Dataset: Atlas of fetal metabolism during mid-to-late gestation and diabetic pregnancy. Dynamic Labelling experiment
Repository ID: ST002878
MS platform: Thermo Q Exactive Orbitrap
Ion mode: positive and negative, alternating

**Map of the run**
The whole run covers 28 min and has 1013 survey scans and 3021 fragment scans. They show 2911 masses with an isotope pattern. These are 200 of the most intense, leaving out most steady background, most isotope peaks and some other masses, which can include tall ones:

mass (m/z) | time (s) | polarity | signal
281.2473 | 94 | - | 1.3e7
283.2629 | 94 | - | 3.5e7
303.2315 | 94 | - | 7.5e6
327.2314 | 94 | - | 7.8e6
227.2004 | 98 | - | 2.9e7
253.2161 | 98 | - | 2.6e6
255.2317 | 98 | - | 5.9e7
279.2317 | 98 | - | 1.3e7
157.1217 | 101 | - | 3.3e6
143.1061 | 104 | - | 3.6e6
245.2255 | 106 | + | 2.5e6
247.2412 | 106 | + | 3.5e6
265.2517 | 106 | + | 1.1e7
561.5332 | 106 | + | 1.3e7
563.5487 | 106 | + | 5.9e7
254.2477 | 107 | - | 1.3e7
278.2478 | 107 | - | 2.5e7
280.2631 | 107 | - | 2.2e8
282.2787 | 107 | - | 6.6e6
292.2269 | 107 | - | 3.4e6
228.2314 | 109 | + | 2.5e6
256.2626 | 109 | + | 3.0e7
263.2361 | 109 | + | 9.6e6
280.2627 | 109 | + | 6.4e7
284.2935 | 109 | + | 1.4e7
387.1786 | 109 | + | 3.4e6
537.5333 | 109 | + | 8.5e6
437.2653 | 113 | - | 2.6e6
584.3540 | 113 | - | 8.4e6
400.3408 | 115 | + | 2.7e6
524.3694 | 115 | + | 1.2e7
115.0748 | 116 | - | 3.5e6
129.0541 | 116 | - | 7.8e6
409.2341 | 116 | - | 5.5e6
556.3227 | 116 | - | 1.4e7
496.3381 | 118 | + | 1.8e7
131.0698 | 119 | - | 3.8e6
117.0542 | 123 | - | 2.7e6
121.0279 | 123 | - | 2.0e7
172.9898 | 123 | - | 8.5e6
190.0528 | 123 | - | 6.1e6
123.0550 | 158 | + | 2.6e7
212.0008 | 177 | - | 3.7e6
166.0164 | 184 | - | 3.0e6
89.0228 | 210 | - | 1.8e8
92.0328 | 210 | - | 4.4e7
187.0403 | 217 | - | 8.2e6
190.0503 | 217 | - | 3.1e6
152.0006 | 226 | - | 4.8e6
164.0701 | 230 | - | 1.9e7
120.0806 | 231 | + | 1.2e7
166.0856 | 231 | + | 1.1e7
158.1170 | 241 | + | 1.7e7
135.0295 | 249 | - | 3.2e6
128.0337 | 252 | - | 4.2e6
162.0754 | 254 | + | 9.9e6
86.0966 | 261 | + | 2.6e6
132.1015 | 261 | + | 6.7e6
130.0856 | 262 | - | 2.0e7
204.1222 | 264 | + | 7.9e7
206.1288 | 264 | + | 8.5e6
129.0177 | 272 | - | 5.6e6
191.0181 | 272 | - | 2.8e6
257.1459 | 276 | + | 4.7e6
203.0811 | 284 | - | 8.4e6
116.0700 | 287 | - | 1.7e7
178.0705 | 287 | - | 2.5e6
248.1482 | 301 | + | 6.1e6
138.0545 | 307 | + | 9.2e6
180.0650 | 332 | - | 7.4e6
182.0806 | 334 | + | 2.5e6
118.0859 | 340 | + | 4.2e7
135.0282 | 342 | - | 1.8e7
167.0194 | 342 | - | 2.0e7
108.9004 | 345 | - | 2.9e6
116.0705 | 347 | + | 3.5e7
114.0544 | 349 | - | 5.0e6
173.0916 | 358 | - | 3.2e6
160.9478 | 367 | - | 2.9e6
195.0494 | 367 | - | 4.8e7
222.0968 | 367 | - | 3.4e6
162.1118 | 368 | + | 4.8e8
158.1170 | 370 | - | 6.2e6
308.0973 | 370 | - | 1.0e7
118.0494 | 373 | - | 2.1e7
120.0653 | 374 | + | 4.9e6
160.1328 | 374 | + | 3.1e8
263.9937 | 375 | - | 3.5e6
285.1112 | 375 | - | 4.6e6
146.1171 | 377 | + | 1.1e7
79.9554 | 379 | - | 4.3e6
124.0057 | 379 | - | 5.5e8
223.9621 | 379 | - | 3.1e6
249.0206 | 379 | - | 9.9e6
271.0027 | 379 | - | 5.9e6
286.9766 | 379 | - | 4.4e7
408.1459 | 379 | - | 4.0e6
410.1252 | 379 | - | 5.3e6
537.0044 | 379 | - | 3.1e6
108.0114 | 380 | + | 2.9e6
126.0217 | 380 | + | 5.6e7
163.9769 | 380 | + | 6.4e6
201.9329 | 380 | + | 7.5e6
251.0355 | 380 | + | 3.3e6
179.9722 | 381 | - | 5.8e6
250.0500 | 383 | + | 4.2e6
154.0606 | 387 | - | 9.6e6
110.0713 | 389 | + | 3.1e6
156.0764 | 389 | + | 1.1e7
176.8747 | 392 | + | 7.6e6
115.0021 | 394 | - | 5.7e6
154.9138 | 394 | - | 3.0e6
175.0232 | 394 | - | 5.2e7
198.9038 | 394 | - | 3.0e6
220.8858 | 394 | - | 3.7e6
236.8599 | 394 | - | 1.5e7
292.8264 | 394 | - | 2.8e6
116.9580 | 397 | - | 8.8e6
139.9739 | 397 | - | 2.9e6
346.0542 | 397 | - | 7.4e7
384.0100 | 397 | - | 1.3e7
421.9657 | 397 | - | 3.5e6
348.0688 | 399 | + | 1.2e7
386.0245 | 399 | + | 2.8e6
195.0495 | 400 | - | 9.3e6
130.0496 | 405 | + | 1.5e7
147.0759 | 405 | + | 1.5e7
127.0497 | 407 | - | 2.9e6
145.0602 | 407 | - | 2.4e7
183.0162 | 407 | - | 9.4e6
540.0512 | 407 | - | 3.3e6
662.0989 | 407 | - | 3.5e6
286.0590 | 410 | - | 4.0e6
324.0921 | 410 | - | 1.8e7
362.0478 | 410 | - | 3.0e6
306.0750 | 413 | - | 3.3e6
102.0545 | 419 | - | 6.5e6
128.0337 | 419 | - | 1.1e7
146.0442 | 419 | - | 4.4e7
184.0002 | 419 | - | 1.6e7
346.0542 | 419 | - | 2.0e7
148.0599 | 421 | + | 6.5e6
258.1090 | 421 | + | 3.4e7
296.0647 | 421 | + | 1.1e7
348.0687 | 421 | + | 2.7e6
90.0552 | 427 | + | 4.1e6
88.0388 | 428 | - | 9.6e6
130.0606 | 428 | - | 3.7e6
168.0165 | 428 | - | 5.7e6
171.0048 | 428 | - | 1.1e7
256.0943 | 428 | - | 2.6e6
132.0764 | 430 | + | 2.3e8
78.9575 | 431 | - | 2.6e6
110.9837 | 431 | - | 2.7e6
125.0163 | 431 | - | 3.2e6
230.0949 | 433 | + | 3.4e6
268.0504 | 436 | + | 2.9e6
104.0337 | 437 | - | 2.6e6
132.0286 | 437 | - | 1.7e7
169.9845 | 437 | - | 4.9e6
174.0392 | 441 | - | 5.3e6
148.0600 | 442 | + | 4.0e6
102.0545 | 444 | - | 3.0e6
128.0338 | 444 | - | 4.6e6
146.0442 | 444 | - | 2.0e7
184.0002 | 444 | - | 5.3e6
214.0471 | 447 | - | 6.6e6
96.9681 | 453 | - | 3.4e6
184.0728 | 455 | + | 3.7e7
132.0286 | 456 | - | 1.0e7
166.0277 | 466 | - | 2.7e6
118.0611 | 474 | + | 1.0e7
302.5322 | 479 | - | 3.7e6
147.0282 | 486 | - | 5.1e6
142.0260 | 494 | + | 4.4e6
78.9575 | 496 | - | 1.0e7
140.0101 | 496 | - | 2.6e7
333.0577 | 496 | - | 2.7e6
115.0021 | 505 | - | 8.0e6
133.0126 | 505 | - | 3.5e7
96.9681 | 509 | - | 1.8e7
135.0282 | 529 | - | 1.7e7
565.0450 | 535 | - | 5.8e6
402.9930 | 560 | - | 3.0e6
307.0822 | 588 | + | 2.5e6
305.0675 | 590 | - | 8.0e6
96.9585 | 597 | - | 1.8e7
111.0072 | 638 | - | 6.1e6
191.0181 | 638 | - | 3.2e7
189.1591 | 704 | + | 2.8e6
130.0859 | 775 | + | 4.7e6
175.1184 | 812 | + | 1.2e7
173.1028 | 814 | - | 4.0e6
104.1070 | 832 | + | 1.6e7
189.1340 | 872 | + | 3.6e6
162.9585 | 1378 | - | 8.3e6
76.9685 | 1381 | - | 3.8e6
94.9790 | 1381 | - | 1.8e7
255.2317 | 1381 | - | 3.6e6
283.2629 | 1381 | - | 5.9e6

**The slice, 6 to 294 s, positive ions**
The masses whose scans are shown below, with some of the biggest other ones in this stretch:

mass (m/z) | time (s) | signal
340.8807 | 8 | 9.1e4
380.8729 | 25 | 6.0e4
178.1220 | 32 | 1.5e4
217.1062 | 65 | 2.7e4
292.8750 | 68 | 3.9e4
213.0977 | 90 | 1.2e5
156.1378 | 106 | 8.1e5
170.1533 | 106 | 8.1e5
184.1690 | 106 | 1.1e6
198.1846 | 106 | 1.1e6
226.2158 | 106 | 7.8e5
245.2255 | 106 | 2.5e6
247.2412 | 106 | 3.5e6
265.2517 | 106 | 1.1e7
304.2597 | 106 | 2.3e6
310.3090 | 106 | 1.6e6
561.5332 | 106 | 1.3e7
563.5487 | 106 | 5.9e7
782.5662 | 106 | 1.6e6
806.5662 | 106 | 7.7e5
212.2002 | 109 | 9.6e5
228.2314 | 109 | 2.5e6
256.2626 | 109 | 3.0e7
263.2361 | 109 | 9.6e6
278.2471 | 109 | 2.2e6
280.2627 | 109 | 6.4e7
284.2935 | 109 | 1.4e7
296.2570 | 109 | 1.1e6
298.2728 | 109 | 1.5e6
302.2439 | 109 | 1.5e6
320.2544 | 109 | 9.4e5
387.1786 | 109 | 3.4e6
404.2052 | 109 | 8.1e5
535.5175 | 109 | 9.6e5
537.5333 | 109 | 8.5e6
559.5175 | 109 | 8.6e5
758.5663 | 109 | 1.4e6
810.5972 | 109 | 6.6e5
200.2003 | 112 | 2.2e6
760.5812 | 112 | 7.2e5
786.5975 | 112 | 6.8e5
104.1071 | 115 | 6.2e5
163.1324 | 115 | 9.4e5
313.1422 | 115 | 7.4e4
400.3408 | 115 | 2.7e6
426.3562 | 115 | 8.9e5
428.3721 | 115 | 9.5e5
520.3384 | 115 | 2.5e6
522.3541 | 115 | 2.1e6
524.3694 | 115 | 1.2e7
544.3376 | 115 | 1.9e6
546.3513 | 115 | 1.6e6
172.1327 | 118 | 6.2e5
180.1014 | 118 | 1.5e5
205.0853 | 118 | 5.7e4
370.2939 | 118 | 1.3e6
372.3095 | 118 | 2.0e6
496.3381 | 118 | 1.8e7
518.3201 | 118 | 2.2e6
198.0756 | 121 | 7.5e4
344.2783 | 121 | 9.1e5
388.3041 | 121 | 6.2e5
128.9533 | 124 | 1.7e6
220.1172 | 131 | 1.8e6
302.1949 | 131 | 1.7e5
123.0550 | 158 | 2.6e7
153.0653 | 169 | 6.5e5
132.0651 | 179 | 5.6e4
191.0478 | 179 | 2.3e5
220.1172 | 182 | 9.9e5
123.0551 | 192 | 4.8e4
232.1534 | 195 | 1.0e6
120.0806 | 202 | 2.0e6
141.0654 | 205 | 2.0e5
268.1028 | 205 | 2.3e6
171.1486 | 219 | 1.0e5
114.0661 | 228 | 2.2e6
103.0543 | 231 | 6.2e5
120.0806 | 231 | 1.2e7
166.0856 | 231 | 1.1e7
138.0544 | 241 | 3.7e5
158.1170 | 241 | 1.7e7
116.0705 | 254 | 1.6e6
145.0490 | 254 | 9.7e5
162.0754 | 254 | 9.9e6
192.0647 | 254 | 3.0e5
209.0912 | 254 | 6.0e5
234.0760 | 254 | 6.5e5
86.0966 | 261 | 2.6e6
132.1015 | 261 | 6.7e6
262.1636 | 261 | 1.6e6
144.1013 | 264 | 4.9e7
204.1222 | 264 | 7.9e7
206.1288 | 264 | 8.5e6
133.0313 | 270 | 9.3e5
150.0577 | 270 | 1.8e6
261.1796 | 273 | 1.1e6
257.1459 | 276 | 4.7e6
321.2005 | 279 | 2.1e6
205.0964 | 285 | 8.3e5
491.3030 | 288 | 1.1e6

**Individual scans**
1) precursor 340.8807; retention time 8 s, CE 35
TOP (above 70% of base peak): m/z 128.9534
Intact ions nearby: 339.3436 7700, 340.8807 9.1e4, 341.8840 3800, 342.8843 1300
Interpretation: Likely inorganic or metal-containing ion.

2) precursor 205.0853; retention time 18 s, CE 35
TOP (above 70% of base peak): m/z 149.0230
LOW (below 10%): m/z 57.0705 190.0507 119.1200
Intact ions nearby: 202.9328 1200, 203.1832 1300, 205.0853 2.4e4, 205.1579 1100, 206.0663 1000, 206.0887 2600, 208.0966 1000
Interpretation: Ion formula C12H13O3+; adduct and structure open.
Assigned peaks:
  m/z 57.0705 C4H9+
  m/z 149.0230 C8H5O3+ (C4H8 lost)
Chance of each structure for C12H14O4 [M+H-H2O]+:
  Diethyl phthalate, CCOC(=O)c1ccccc1C(=O)OCC (0.27)
  Monobutyl phthalate, CCCCOC(=O)c1ccccc1C(=O)O (0.06)
  none of these (0.67)

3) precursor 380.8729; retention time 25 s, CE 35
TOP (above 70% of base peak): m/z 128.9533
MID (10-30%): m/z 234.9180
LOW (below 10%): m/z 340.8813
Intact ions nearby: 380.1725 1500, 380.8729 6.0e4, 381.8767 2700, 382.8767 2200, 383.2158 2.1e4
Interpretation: Likely inorganic or metal-containing ion.

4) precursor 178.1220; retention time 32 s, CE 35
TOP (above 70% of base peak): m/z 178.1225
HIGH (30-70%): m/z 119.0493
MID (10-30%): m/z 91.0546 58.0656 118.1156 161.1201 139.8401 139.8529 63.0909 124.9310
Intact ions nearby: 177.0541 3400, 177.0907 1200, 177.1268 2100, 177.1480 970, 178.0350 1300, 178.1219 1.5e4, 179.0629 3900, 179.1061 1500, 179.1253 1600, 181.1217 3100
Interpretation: Ion formula C11H16NO+; adduct and structure open.
Assigned peaks:
  m/z 58.0656 C3H8N+
  m/z 91.0546 C7H7+ (C4H9NO lost)
  m/z 119.0493 C8H7O+ (C3H9N lost)
  m/z 161.1201 C11H15N+•
  m/z 178.1225 C11H16NO+ precursor

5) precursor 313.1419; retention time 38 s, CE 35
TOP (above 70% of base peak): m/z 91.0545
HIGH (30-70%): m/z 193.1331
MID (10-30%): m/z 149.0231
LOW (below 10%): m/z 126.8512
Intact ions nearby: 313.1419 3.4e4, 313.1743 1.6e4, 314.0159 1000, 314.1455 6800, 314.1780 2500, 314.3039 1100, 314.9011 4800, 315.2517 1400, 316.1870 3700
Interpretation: Benzyl butyl phthalate, CCCCOC(=O)c1ccccc1C(=O)OCc1ccccc1 or a close isomer (C19H20O4, [M+H]+). Class: Benzene and substituted derivatives.
Assigned peaks:
  m/z 91.0545 C7H7+
  m/z 149.0231 C8H5O3+
Chance of each structure for C19H20O4 [M+H]+:
  Benzyl butyl phthalate, CCCCOC(=O)c1ccccc1C(=O)OCc1ccccc1 (0.43)
  none of these (0.57)

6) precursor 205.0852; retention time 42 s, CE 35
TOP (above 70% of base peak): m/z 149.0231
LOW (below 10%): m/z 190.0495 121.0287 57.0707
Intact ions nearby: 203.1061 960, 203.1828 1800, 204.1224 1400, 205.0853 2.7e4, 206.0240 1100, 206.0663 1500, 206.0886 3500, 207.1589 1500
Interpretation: Ion formula C12H13O3+; adduct and structure open.
Assigned peaks:
  m/z 57.0707 C4H9+
  m/z 121.0287 C7H5O2+ (C5H8O lost)
  m/z 149.0231 C8H5O3+ (C4H8 lost)
Chance of each structure for C12H14O4 [M+H-H2O]+:
  Monobutyl phthalate, CCCCOC(=O)c1ccccc1C(=O)O (0.11)
  none of these (0.89)

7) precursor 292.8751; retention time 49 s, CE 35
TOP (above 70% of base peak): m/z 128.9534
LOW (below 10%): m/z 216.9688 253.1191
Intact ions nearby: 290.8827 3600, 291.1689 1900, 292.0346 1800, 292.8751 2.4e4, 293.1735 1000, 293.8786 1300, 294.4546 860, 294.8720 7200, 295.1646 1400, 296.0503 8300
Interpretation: Likely inorganic or metal-containing ion.

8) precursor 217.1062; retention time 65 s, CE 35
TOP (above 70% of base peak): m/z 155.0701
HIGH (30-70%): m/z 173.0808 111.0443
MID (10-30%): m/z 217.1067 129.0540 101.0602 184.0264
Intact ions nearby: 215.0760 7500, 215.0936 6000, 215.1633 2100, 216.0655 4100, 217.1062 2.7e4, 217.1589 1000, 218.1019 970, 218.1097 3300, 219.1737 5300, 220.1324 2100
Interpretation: Ion C10H17O5+, likely [M+H]+ of C10H16O5; structure open.
Assigned peaks:
  m/z 101.0602 C5H9O2+
  m/z 111.0443 C6H7O2+
  m/z 129.0540 C6H9O3+ (C4H8O2 lost)
  m/z 155.0701 C8H11O3+ (C2H6O2 lost)
  m/z 173.0808 C8H13O4+ (C2H4O lost)
  m/z 217.1067 C10H17O5+ precursor

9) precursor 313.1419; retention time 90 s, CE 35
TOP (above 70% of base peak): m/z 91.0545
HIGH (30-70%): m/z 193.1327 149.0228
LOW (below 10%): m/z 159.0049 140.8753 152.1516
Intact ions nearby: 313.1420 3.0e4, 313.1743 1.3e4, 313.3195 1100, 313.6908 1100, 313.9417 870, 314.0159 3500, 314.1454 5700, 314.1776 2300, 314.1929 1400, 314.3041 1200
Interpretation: Benzyl butyl phthalate, CCCCOC(=O)c1ccccc1C(=O)OCc1ccccc1 or a close isomer (C19H20O4, [M+H]+). Class: Benzene and substituted derivatives.
Assigned peaks:
  m/z 91.0545 C7H7+
  m/z 149.0228 C8H5O3+
Chance of each structure for C19H20O4 [M+H]+:
  Benzyl butyl phthalate, CCCCOC(=O)c1ccccc1C(=O)OCc1ccccc1 (0.42)
  none of these (0.58)

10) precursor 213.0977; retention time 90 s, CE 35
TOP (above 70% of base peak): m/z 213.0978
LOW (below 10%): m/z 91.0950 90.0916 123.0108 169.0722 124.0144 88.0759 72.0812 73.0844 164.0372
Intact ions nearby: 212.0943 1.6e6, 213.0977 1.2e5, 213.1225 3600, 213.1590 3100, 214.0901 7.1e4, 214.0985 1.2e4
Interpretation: Ion formula C7H18NO4S+; adduct and structure open. The selected precursor is its M+1 isotope peak.

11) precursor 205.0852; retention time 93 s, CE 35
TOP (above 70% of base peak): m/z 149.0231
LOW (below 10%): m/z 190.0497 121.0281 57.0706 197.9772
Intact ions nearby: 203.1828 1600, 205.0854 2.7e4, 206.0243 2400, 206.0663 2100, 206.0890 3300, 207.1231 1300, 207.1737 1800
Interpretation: [M+H-H2O]+ of C12H14O4; probably Monobutyl phthalate, CCCCOC(=O)c1ccccc1C(=O)O or a near isomer. Class: Benzene and substituted derivatives.
Assigned peaks:
  m/z 57.0706 C4H9+
  m/z 121.0281 C7H5O2+ (C5H8O lost)
  m/z 149.0231 C8H5O3+ (C4H8 lost)
Chance of each structure for C12H14O4 [M+H-H2O]+:
  Monobutyl phthalate, CCCCOC(=O)c1ccccc1C(=O)O (0.41)
  none of these (0.59)

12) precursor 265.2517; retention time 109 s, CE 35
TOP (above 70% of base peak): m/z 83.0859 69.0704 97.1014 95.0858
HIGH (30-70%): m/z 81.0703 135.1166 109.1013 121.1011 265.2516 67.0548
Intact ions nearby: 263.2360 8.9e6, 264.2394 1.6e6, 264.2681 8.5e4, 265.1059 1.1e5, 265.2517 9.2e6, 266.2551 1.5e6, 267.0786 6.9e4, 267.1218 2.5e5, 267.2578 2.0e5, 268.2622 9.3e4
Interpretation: Ion formula C18H33O+; adduct and structure open.
Assigned peaks:
  m/z 67.0548 C5H7+
  m/z 69.0704 C5H9+
  m/z 81.0703 C6H9+
  m/z 83.0859 C6H11+
  m/z 95.0858 C7H11+
  m/z 97.1014 C7H13+
  m/z 109.1013 C8H13+
  m/z 121.1011 C9H13+
  m/z 135.1166 C10H15+
  m/z 265.2516 C18H33O+ precursor

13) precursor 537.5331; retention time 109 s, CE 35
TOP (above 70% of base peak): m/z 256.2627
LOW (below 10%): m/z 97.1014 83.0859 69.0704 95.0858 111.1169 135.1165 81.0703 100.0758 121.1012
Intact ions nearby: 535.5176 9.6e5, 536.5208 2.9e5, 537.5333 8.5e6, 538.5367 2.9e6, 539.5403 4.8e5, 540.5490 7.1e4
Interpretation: Ion formula C34H69N2O2+; adduct and structure open.
Assigned peaks:
  m/z 69.0704 C5H9+
  m/z 81.0703 C6H9+
  m/z 83.0859 C6H11+
  m/z 95.0858 C7H11+
  m/z 97.1014 C7H13+
  m/z 100.0758 C5H10NO+
  m/z 111.1169 C8H15+
  m/z 121.1012 C9H13+
  m/z 135.1165 C10H15+
  m/z 256.2627 C16H34NO+

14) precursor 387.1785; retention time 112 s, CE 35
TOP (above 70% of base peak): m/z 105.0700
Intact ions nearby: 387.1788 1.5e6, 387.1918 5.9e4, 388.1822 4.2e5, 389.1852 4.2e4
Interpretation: Ion formula C22H27O6+; adduct and structure open.
Assigned peaks:
  m/z 105.0700 C8H9+

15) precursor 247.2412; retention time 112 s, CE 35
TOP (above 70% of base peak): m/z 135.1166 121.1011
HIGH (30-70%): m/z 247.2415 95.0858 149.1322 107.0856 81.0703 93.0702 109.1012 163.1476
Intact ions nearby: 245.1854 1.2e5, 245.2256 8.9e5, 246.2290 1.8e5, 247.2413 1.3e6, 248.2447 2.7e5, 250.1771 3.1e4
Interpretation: Ion formula C18H31+; adduct and structure open.
Assigned peaks:
  m/z 81.0703 C6H9+
  m/z 93.0702 C7H9+
  m/z 95.0858 C7H11+
  m/z 107.0856 C8H11+
  m/z 109.1012 C8H13+
  m/z 121.1011 C9H13+
  m/z 135.1166 C10H15+
  m/z 149.1322 C11H17+ (C7H14 lost)
  m/z 163.1476 C12H19+ (C6H12 lost)
  m/z 247.2415 C18H31+ precursor

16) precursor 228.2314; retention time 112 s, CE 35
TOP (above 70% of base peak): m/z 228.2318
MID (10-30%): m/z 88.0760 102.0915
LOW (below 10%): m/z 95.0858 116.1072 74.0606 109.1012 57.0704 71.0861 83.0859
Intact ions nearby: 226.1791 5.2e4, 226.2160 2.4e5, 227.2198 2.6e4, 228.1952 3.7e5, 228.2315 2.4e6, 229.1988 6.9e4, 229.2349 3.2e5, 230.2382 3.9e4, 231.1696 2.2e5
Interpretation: Tetradecanamide, CCCCCCCCCCCCCC(N)=O or a close isomer (C14H29NO, [M+H]+). Class: Fatty Acyls.
Assigned peaks:
  m/z 57.0704 C4H9+
  m/z 71.0861 C5H11+
  m/z 74.0606 C3H8NO+
  m/z 83.0859 C6H11+
  m/z 88.0760 C4H10NO+
  m/z 95.0858 C7H11+
  m/z 102.0915 C5H12NO+
  m/z 109.1012 C8H13+
  m/z 116.1072 C6H14NO+
  m/z 228.2318 C14H30NO+ precursor

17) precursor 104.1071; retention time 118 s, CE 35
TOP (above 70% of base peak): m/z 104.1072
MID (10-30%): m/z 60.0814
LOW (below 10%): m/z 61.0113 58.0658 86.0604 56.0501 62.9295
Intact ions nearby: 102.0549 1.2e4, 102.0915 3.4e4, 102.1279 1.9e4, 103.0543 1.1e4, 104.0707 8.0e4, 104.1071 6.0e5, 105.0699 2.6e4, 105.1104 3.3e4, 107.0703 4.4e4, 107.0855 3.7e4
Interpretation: Ion formula C5H14NO+; adduct and structure open. Class: Organonitrogen compounds. Possibly formed in the source.
Assigned peaks:
  m/z 56.0501 C3H6N+
  m/z 58.0658 C3H8N+ (C2H6O lost)
  m/z 60.0814 C3H10N+ (C2H4O lost)
  m/z 104.1072 C5H14NO+ precursor

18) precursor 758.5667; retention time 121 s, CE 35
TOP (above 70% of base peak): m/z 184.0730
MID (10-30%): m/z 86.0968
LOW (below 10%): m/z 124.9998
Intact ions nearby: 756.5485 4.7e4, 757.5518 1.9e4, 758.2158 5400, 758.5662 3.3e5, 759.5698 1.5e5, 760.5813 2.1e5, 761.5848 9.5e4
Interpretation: [M+H]+ of PC 34:2, C42H80NO8P.
Assigned peaks:
  m/z 86.0968 C5H12N+
  m/z 124.9998 C2H6O4P+
  m/z 184.0730 C5H15NO4P+

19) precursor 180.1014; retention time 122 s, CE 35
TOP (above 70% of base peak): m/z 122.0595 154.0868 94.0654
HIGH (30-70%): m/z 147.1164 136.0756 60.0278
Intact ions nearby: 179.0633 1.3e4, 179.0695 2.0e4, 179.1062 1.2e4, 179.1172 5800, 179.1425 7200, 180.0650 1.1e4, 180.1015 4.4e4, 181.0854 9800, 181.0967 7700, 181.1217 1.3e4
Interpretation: Ion formula C10H14NO2+; adduct and structure open.
Assigned peaks:
  m/z 94.0654 C6H8N+ (C4H6O2 lost)
  m/z 122.0595 C7H8NO+ (C3H6O lost)
  m/z 136.0756 C8H10NO+ (C2H4O lost)
  m/z 154.0868 C8H12NO2+ (C2H2 lost)
Chance of each structure for C10H13NO2 [M+H]+:
  N-(2-methoxy-4-methylphenyl)-N-methylformamide, COc1cc(C)ccc1N(C)C=O (0.09)
  4-(dimethylamino)-2-methoxybenzaldehyde, COc1cc(N(C)C)ccc1C=O (0.07)
  3,3,6-trimethyl-1H-furo[3,4-c]pyridin-7-ol, Cc1ncc2c(c1O)COC2(C)C (0.05)
  none of these (0.79)

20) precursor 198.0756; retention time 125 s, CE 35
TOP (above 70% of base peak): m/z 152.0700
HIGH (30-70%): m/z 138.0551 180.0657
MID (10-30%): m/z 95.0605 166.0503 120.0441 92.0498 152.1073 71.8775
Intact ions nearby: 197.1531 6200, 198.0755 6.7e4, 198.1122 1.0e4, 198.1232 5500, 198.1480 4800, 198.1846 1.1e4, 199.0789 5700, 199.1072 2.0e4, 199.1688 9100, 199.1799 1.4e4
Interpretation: Ion C9H12NO4+, likely [M+H]+ of C9H11NO4; structure open.
Assigned peaks:
  m/z 92.0498 C6H6N+
  m/z 120.0441 C7H6NO+ (C2H6O3 lost)
  m/z 138.0551 C7H8NO2+ (C2H4O2 lost)
  m/z 152.0700 C8H10NO2+ (CH2O2 lost)
  m/z 166.0503 C8H8NO3+ (CH4O lost)
  m/z 180.0657 C9H10NO3+ (H2O lost)

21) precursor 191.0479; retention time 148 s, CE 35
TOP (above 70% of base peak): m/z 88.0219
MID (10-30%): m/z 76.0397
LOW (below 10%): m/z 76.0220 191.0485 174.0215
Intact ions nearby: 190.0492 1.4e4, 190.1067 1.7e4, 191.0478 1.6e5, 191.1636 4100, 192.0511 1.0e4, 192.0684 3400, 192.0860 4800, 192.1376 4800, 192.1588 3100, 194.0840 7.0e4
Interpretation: Ion C6H11N2O3S+, likely [M+H]+ of C6H10N2O3S; structure open. Class: Carboxylic acids and derivatives.
Assigned peaks:
  m/z 76.0220 C2H6NS+
  m/z 76.0397 C2H6NO2+
  m/z 88.0219 C3H6NS+
  m/z 174.0215 C6H8NO3S+ (NH3 lost)
  m/z 191.0485 C6H11N2O3S+ precursor
Chance of each structure for C6H10N2O3S [M+H]+:
  2-[[(4R)-1,3-thiazolidine-4-carbonyl]amino]acetic acid, O=C(O)CNC(=O)C1CSCN1 (in silico) (0.19)
  none of these (0.81)

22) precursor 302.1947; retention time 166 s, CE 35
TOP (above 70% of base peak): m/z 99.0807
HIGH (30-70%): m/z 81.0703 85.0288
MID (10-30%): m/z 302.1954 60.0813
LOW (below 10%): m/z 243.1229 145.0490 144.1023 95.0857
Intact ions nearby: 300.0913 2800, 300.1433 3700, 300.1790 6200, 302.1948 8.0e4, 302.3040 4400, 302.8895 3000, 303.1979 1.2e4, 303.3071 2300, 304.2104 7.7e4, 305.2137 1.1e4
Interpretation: Ion C15H28NO5+, likely [M+H]+ of C15H27NO5; structure open.
Assigned peaks:
  m/z 60.0813 C3H10N+
  m/z 81.0703 C6H9+
  m/z 85.0288 C4H5O2+
  m/z 95.0857 C7H11+
  m/z 99.0807 C6H11O+
  m/z 144.1023 C7H14NO2+
  m/z 145.0490 C6H9O4+
  m/z 243.1229 C12H19O5+ (C3H9N lost)
  m/z 302.1954 C15H28NO5+ precursor
Chance of each structure for C15H27NO5 [M+H]+:
  CC1CCCC(CC(=O)OC(CC(=O)[O-])C[N+](C)(C)C)O1 (in silico) (0.12)
  CCC1CCC(CC(=O)OC(CC(=O)[O-])C[N+](C)(C)C)O1 (in silico) (0.03)
  none of these (0.85)

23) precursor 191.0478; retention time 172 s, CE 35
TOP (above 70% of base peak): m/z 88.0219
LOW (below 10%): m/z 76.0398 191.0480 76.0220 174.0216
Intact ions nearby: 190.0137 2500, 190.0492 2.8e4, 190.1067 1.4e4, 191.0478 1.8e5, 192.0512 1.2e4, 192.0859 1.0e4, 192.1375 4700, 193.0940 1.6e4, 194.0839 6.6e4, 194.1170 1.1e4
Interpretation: Ion C6H11N2O3S+, likely [M+H]+ of C6H10N2O3S; structure open. Class: Carboxylic acids and derivatives.
Assigned peaks:
  m/z 76.0220 C2H6NS+
  m/z 76.0398 C2H6NO2+
  m/z 88.0219 C3H6NS+
  m/z 174.0216 C6H8NO3S+ (NH3 lost)
  m/z 191.0480 C6H11N2O3S+ precursor
Chance of each structure for C6H10N2O3S [M+H]+:
  2-[[(4R)-1,3-thiazolidine-4-carbonyl]amino]acetic acid, O=C(O)CNC(=O)C1CSCN1 (in silico) (0.19)
  none of these (0.81)

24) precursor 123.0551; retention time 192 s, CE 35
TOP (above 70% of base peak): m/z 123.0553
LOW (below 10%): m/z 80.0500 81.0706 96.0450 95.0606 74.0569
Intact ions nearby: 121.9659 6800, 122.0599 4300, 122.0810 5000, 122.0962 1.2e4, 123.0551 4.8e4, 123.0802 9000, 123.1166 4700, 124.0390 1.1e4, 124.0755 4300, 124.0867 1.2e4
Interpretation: Ion C6H7N2O+, likely [M+H]+ of C6H6N2O; structure open.
Assigned peaks:
  m/z 80.0500 C5H6N+ (HNCO lost)
  m/z 95.0606 C5H7N2+ (CO lost)
  m/z 96.0450 C5H6NO+ (HCN lost)
  m/z 123.0553 C6H7N2O+ precursor

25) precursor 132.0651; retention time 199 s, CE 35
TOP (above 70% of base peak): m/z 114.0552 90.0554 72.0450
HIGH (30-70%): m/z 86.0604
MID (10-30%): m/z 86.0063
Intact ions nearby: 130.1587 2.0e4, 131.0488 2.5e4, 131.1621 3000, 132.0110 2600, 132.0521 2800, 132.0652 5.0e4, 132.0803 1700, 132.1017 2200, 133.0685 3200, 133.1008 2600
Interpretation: Ion C5H10NO3+, likely [M+H]+ of C5H9NO3; structure open. Class: Carboxylic acids and derivatives.
Assigned peaks:
  m/z 72.0450 C3H6NO+ (C2H4O2 lost)
  m/z 86.0604 C4H8NO+ (CH2O2 lost)
  m/z 90.0554 C3H8NO2+ (C2H2O lost)
  m/z 114.0552 C5H8NO2+ (H2O lost)
Chance of each structure for C5H9NO3 [M+H]+:
  N-Acetyl-beta-alanine, CC(=O)NCCC(=O)O (0.43)
  N-acetylalanine, CC(=O)NC(C)C(=O)O (0.14)
  none of these (0.43)

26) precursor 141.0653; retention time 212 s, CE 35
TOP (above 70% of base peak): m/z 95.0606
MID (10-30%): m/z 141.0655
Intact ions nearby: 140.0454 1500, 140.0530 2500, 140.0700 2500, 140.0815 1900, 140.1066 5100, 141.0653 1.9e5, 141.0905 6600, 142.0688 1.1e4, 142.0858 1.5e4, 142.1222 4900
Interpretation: Ion formula C6H9N2O2+; adduct and structure open.
Assigned peaks:
  m/z 95.0606 C5H7N2+ (CH2O2 lost)
  m/z 141.0655 C6H9N2O2+ precursor
Chance of each structure for C6H8N2O2 [M+H]+:
  Methylimidazoleacetic acid, Cn1cnc(CC(=O)O)c1 (0.11)
  none of these (0.89)

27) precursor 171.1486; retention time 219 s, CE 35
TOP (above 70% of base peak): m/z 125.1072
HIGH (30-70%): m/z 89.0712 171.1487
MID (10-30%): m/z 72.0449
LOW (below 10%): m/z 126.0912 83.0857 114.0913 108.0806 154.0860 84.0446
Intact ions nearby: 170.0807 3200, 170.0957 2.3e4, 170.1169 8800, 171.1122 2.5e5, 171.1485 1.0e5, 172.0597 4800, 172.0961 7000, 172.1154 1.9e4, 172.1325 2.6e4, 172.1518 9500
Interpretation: Ion C9H19N2O+, likely [M+H]+ of C9H18N2O; structure open. The spectrum may be mixed.
Assigned peaks:
  m/z 72.0449 C3H6NO+ (C6H13N lost)
  m/z 83.0857 C6H11+ (C3H8N2O lost)
  m/z 84.0446 C4H6NO+ (C5H13N lost)
  m/z 89.0712 C3H9N2O+ (C6H10 lost)
  m/z 108.0806 C7H10N+
  m/z 114.0913 C6H12NO+ (C3H7N lost)
  m/z 125.1072 C7H13N2+ (C2H6O lost)
  m/z 126.0912 C7H12NO+ (C2H7N lost)
  m/z 171.1487 C9H19N2O+ precursor

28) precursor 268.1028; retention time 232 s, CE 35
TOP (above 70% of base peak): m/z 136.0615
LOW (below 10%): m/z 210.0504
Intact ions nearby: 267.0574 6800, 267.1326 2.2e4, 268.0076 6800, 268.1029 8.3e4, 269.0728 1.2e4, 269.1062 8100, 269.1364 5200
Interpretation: Ion C10H14N5O4+, likely [M+H]+ of C10H13N5O4; structure open. Class: Purine nucleosides.
Assigned peaks:
  m/z 136.0615 C5H6N5+
  m/z 210.0504 C8H8N3O4+ (C2H6N2 lost)
Chance of each structure for C10H13N5O4 [M+H]+:
  Adenosine, Nc1ncnc2c1ncn2C1OC(CO)C(O)C1O (0.32)
  none of these (0.68)

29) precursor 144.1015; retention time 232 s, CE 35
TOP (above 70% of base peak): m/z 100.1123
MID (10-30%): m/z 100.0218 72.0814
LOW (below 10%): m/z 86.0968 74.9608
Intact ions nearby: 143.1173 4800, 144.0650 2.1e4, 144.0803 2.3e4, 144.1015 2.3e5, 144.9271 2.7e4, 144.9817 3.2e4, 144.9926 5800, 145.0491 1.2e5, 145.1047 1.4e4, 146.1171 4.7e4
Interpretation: Ion formula C7H14NO2+; adduct and structure open.
Assigned peaks:
  m/z 72.0814 C4H10N+ (C3H4O2 lost)
  m/z 86.0968 C5H12N+ (C2H2O2 lost)
  m/z 100.1123 C6H14N+ (CO2 lost)

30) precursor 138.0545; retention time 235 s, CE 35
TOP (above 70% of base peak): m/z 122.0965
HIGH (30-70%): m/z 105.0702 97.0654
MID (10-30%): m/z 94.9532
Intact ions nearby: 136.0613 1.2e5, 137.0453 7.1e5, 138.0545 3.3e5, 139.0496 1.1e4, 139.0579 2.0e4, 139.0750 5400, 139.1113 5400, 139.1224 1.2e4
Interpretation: Tentative composition C7H8NO2+. Some main peaks are unassigned, so the spectrum may be mixed.

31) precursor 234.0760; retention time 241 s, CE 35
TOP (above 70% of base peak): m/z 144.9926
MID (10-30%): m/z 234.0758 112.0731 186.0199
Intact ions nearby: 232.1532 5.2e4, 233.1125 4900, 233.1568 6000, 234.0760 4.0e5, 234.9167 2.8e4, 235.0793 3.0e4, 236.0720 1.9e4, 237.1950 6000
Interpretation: Tentatively C[N+](C)(CCO)CCCS(=O)(=O)[O-] (C7H17NO4S, [M+Na]+). Class: Organic sulfonic acids and derivatives.
Assigned peaks:
  m/z 112.0731 C4H11NNaO+
  m/z 144.9926 C3H6NaO3S+ (C4H11NO lost)
  m/z 234.0758 C7H17NNaO4S+ precursor
Chance of each structure for C7H17NO4S [M+Na]+:
  C[N+](C)(CCO)CCCS(=O)(=O)[O-] (0.53)
  none of these (0.47)

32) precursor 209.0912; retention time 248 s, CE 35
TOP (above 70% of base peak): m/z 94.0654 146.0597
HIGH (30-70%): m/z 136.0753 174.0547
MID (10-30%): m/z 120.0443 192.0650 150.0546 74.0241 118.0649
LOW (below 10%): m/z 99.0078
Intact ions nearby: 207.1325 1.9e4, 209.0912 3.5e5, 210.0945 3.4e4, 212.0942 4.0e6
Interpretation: [M+H]+ of Kynurenine (C10H12N2O3); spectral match. Nc1ccccc1C(=O)CC(N)C(=O)O.
Assigned peaks:
  m/z 74.0241 C2H4NO2+
  m/z 94.0654 C6H8N+ from *c1ccccc1N
  m/z 99.0078 C4H3O3+
  m/z 118.0649 C8H8N+ (C2H5NO3 lost)
  m/z 120.0443 C7H6NO+ from *C(=O)c1ccccc1N
  m/z 136.0753 C8H10NO+ from *CC(=O)c1ccccc1N
  m/z 146.0597 C9H8NO+ (CH5NO2 lost)
  m/z 150.0546 C8H8NO2+ (C2H5NO lost)
  m/z 174.0547 C10H8NO2+ (H2O + NH3 lost)
  m/z 192.0650 C10H10NO3+ (NH3 lost)

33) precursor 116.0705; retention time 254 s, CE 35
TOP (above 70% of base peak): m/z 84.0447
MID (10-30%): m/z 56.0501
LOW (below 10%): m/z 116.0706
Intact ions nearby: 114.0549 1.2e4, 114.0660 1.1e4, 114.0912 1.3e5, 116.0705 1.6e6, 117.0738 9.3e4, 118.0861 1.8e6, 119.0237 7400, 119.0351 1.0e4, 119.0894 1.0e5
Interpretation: Ion formula C5H10NO2+; adduct and structure open.
Assigned peaks:
  m/z 56.0501 C3H6N+ (C2H4O2 lost)
  m/z 84.0447 C4H6NO+ (CH4O lost)
  m/z 116.0706 C5H10NO2+ precursor

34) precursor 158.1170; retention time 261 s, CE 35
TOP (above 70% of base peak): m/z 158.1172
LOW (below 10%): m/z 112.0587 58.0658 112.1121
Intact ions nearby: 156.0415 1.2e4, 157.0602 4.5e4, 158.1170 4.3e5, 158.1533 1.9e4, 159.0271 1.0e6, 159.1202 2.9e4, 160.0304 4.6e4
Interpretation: Ion formula C8H16NO2+; adduct and structure open.
Assigned peaks:
  m/z 58.0658 C3H8N+
  m/z 112.1121 C7H14N+ (CH2O2 lost)
  m/z 158.1172 C8H16NO2+ precursor

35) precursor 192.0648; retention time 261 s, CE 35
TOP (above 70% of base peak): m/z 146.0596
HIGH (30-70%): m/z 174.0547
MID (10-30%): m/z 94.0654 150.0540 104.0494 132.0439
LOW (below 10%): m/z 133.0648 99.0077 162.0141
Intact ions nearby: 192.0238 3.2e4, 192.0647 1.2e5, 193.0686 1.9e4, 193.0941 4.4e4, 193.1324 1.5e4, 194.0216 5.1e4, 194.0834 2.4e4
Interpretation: This mass peaks at the same time as that of scan 32, and together they fit one molecule, C10H12N2O3, as [M+H]+ there and [M+H-NH3]+ here. So this ion is probably C10H10NO3+.
Assigned peaks:
  m/z 94.0654 C6H8N+ (C4H2O3 lost)
  m/z 99.0077 C4H3O3+ (C6H7N lost)
  m/z 104.0494 C7H6N+ (C3H4O3 lost)
  m/z 132.0439 C8H6NO+ (C2H4O2 lost)
  m/z 133.0648 C9H9O+ (CHNO2 lost)
  m/z 146.0596 C9H8NO+ (CH2O2 lost)
  m/z 150.0540 C8H8NO2+ (C2H2O lost)
  m/z 174.0547 C10H8NO2+ (H2O lost)

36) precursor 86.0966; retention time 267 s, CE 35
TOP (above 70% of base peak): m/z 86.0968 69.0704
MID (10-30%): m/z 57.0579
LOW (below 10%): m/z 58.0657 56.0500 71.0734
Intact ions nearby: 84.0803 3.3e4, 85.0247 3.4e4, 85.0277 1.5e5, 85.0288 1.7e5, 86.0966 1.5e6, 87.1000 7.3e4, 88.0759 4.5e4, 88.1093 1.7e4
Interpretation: Ion formula C5H12N+; adduct and structure open. Possibly formed in the source.
Assigned peaks:
  m/z 56.0500 C3H6N+ (C2H6 lost)
  m/z 58.0657 C3H8N+ (C2H4 lost)
  m/z 69.0704 C5H9+ (NH3 lost)
  m/z 86.0968 C5H12N+ precursor

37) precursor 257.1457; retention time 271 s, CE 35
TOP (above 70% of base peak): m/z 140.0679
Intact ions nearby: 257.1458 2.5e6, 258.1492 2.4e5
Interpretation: Ion formula C10H22N2NaO4+; adduct and structure open. Class: Carboxylic acids and derivatives.
Assigned peaks:
  m/z 140.0679 C5H11NNaO2+

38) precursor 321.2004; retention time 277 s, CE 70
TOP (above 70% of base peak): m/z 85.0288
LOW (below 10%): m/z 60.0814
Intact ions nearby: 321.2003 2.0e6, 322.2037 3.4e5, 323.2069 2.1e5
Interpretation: Ion C14H29N2O6+; neutral C14H28N2O6, RDBE 2; structure open.
Assigned peaks:
  m/z 60.0814 C3H10N+
  m/z 85.0288 C4H5O2+

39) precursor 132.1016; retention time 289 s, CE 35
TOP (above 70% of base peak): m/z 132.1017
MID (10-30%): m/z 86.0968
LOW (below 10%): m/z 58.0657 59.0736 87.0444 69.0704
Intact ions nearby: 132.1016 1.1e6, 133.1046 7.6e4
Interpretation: Ion C6H14NO2+, likely [M+H]+ of C6H13NO2; structure open.
Assigned peaks:
  m/z 58.0657 C3H8N+ (C3H6O2 lost)
  m/z 69.0704 C5H9+ (CH5NO2 lost)
  m/z 86.0968 C5H12N+ (CH2O2 lost)
  m/z 87.0444 C4H7O2+ (C2H7N lost)
  m/z 132.1017 C6H14NO2+ precursor
Chance of each structure for C6H13NO2 [M+H]+:
  Alanine betaine, CC(C(=O)[O-])[N+](C)(C)C (0.25)
  Leucine, CC(C)CC(N)C(=O)O (0.06)
  Isoleucine, CCC(C)C(N)C(=O)O (0.06)
  none of these (0.63)

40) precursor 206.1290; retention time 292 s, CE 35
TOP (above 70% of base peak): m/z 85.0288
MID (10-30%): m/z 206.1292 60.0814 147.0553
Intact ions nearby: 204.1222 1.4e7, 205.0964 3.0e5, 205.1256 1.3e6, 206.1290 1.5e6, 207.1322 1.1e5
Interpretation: Ion formula C9H18NO4+; adduct and structure open. Class: Carboxylic acids and derivatives. The selected precursor is its M+2 isotope peak.

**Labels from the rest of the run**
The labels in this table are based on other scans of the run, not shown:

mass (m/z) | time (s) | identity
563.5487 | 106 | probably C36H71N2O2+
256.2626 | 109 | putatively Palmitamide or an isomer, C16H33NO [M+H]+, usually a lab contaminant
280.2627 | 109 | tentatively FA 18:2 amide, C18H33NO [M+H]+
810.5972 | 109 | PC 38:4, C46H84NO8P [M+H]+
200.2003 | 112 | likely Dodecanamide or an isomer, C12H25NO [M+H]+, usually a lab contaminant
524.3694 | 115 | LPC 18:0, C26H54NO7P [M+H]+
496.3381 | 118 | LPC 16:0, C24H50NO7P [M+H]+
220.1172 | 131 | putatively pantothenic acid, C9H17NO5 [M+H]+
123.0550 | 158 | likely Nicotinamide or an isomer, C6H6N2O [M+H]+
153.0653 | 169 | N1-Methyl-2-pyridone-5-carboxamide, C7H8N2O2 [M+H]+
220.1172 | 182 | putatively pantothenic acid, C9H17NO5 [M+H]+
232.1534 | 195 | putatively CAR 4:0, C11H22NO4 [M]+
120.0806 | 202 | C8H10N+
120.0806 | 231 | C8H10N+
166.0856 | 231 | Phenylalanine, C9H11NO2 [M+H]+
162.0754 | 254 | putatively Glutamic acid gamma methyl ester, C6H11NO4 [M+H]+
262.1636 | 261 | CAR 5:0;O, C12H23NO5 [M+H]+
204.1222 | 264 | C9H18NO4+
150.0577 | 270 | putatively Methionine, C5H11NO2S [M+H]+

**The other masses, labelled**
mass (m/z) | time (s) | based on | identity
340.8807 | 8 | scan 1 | probably an inorganic or metal-containing ion
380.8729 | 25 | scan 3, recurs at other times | probably an inorganic or metal-containing ion (perhaps background, or a peak's tail)
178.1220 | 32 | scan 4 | C11H16NO+
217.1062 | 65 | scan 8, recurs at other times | probably C10H16O5 [M+H]+ (perhaps background, or a peak's tail)
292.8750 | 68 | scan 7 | probably an inorganic or metal-containing ion
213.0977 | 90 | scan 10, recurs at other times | perhaps an isotope peak of C7H18NO4S+ (perhaps background, or a peak's tail)
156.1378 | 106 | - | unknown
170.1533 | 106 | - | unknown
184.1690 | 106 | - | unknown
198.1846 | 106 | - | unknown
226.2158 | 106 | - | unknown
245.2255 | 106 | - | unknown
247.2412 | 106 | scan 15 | C18H31+
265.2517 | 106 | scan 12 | C18H33O+
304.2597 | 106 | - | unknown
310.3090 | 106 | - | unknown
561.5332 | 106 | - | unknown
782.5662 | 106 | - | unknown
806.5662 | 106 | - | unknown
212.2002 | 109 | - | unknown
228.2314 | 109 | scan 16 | Tetradecanamide or an isomer, C14H29NO [M+H]+, usually a lab contaminant
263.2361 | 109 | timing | probably [M+H-NH3]+ of the molecule that gives 280.2627 (tentatively FA 18:2 amide)
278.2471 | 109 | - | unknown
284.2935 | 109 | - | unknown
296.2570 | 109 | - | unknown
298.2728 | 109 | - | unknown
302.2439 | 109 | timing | probably [M+Na]+ of the molecule that gives 280.2627 (tentatively FA 18:2 amide)
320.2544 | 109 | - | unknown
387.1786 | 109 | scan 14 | C22H27O6+
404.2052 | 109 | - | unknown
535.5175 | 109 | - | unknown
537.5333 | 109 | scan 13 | C34H69N2O2+
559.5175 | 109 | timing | probably [2M+H]+ of the molecule that gives 280.2627 (tentatively FA 18:2 amide)
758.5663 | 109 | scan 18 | PC 34:2, C42H80NO8P [M+H]+
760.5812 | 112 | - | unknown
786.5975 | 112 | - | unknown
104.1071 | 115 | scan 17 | C5H14NO+
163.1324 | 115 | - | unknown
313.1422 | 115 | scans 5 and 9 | Benzyl butyl phthalate or an isomer, C19H20O4 [M+H]+, usually a lab contaminant
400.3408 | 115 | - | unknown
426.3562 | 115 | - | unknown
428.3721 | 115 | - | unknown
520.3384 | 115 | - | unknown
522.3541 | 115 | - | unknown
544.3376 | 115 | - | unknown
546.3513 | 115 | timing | probably [M+Na]+ of the molecule that gives 524.3694 (LPC 18:0)
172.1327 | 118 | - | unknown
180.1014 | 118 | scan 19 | C10H14NO2+
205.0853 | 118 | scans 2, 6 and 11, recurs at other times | likely Monobutyl phthalate or an isomer, C12H14O4 [M+H-H2O]+, usually a lab contaminant (perhaps background, or a peak's tail)
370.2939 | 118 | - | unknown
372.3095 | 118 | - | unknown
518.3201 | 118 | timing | probably [M+Na]+ of the molecule that gives 496.3381 (LPC 16:0)
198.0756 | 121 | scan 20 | probably C9H11NO4 [M+H]+
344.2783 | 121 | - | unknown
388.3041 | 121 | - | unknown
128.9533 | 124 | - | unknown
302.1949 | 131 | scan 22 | probably C15H27NO5 [M+H]+
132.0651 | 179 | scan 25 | probably C5H9NO3 [M+H]+
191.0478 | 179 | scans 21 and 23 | probably C6H10N2O3S [M+H]+
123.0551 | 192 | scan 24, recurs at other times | probably C6H6N2O [M+H]+ (perhaps background, or a peak's tail)
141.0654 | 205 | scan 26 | C6H9N2O2+
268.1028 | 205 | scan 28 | probably C10H13N5O4 [M+H]+
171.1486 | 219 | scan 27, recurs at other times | probably C9H18N2O [M+H]+ (the spectrum may be mixed) (perhaps background, or a peak's tail)
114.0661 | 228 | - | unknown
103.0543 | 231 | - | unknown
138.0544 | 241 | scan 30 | tentatively C7H8NO2+ (the spectrum may be mixed)
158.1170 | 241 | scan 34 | C8H16NO2+
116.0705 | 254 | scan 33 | C5H10NO2+
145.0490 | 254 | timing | probably [M+H-NH3]+ of the molecule that gives 162.0754 (putatively Glutamic acid gamma methyl ester)
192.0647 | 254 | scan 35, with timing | probably [M+H-NH3]+ of the molecule that gives 209.0912 (putatively Kynurenine)
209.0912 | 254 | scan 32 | putatively Kynurenine, C10H12N2O3 [M+H]+
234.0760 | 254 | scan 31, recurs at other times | tentatively C[N+](C)(CCO)CCCS(=O)(=O)[O-], C7H17NO4S [M+Na]+, usually a lab contaminant (perhaps background, or a peak's tail)
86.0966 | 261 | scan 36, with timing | C5H12N+, probably an in-source fragment of the molecule that gives 132.1015 (C6H13NO2)
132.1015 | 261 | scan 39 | probably C6H13NO2 [M+H]+
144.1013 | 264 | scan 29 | C7H14NO2+
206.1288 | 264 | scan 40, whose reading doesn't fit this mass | unknown
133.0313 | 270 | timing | probably [M+H-NH3]+ of the molecule that gives 150.0577 (putatively Methionine)
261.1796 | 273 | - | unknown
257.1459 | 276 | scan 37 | C10H22N2NaO4+
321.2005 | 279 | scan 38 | C14H29N2O6+
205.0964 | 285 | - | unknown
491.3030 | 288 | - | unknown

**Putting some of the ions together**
- At 109 s, 4 masses probably come from one molecule, tentatively FA 18:2 amide (C18H33NO): 280.2627 [M+H]+, 302.2439 [M+Na]+, 559.5175 [2M+H]+ and 263.2361 [M+H-NH3]+.
- At 115 s, 2 masses probably come from one molecule, LPC 18:0 (C26H54NO7P): 524.3694 [M+H]+ and 546.3513 [M+Na]+.
- At 118 s, 2 masses probably come from one molecule, LPC 16:0 (C24H50NO7P): 496.3381 [M+H]+ and 518.3201 [M+Na]+.
- At 254 s, 2 masses probably come from one molecule, putatively Kynurenine (C10H12N2O3): 209.0912 [M+H]+ and 192.0647 [M+H-NH3]+.
- At 254 s, 2 masses probably come from one molecule, putatively Glutamic acid gamma methyl ester (C6H11NO4): 162.0754 [M+H]+ and 145.0490 [M+H-NH3]+.
- At 261 s, 2 masses probably come from one molecule, C6H13NO2: 132.1015 [M+H]+ and 86.0966 fragment.
- At 270 s, 2 masses probably come from one molecule, putatively Methionine (C5H11NO2S): 150.0577 [M+H]+ and 133.0313 [M+H-NH3]+.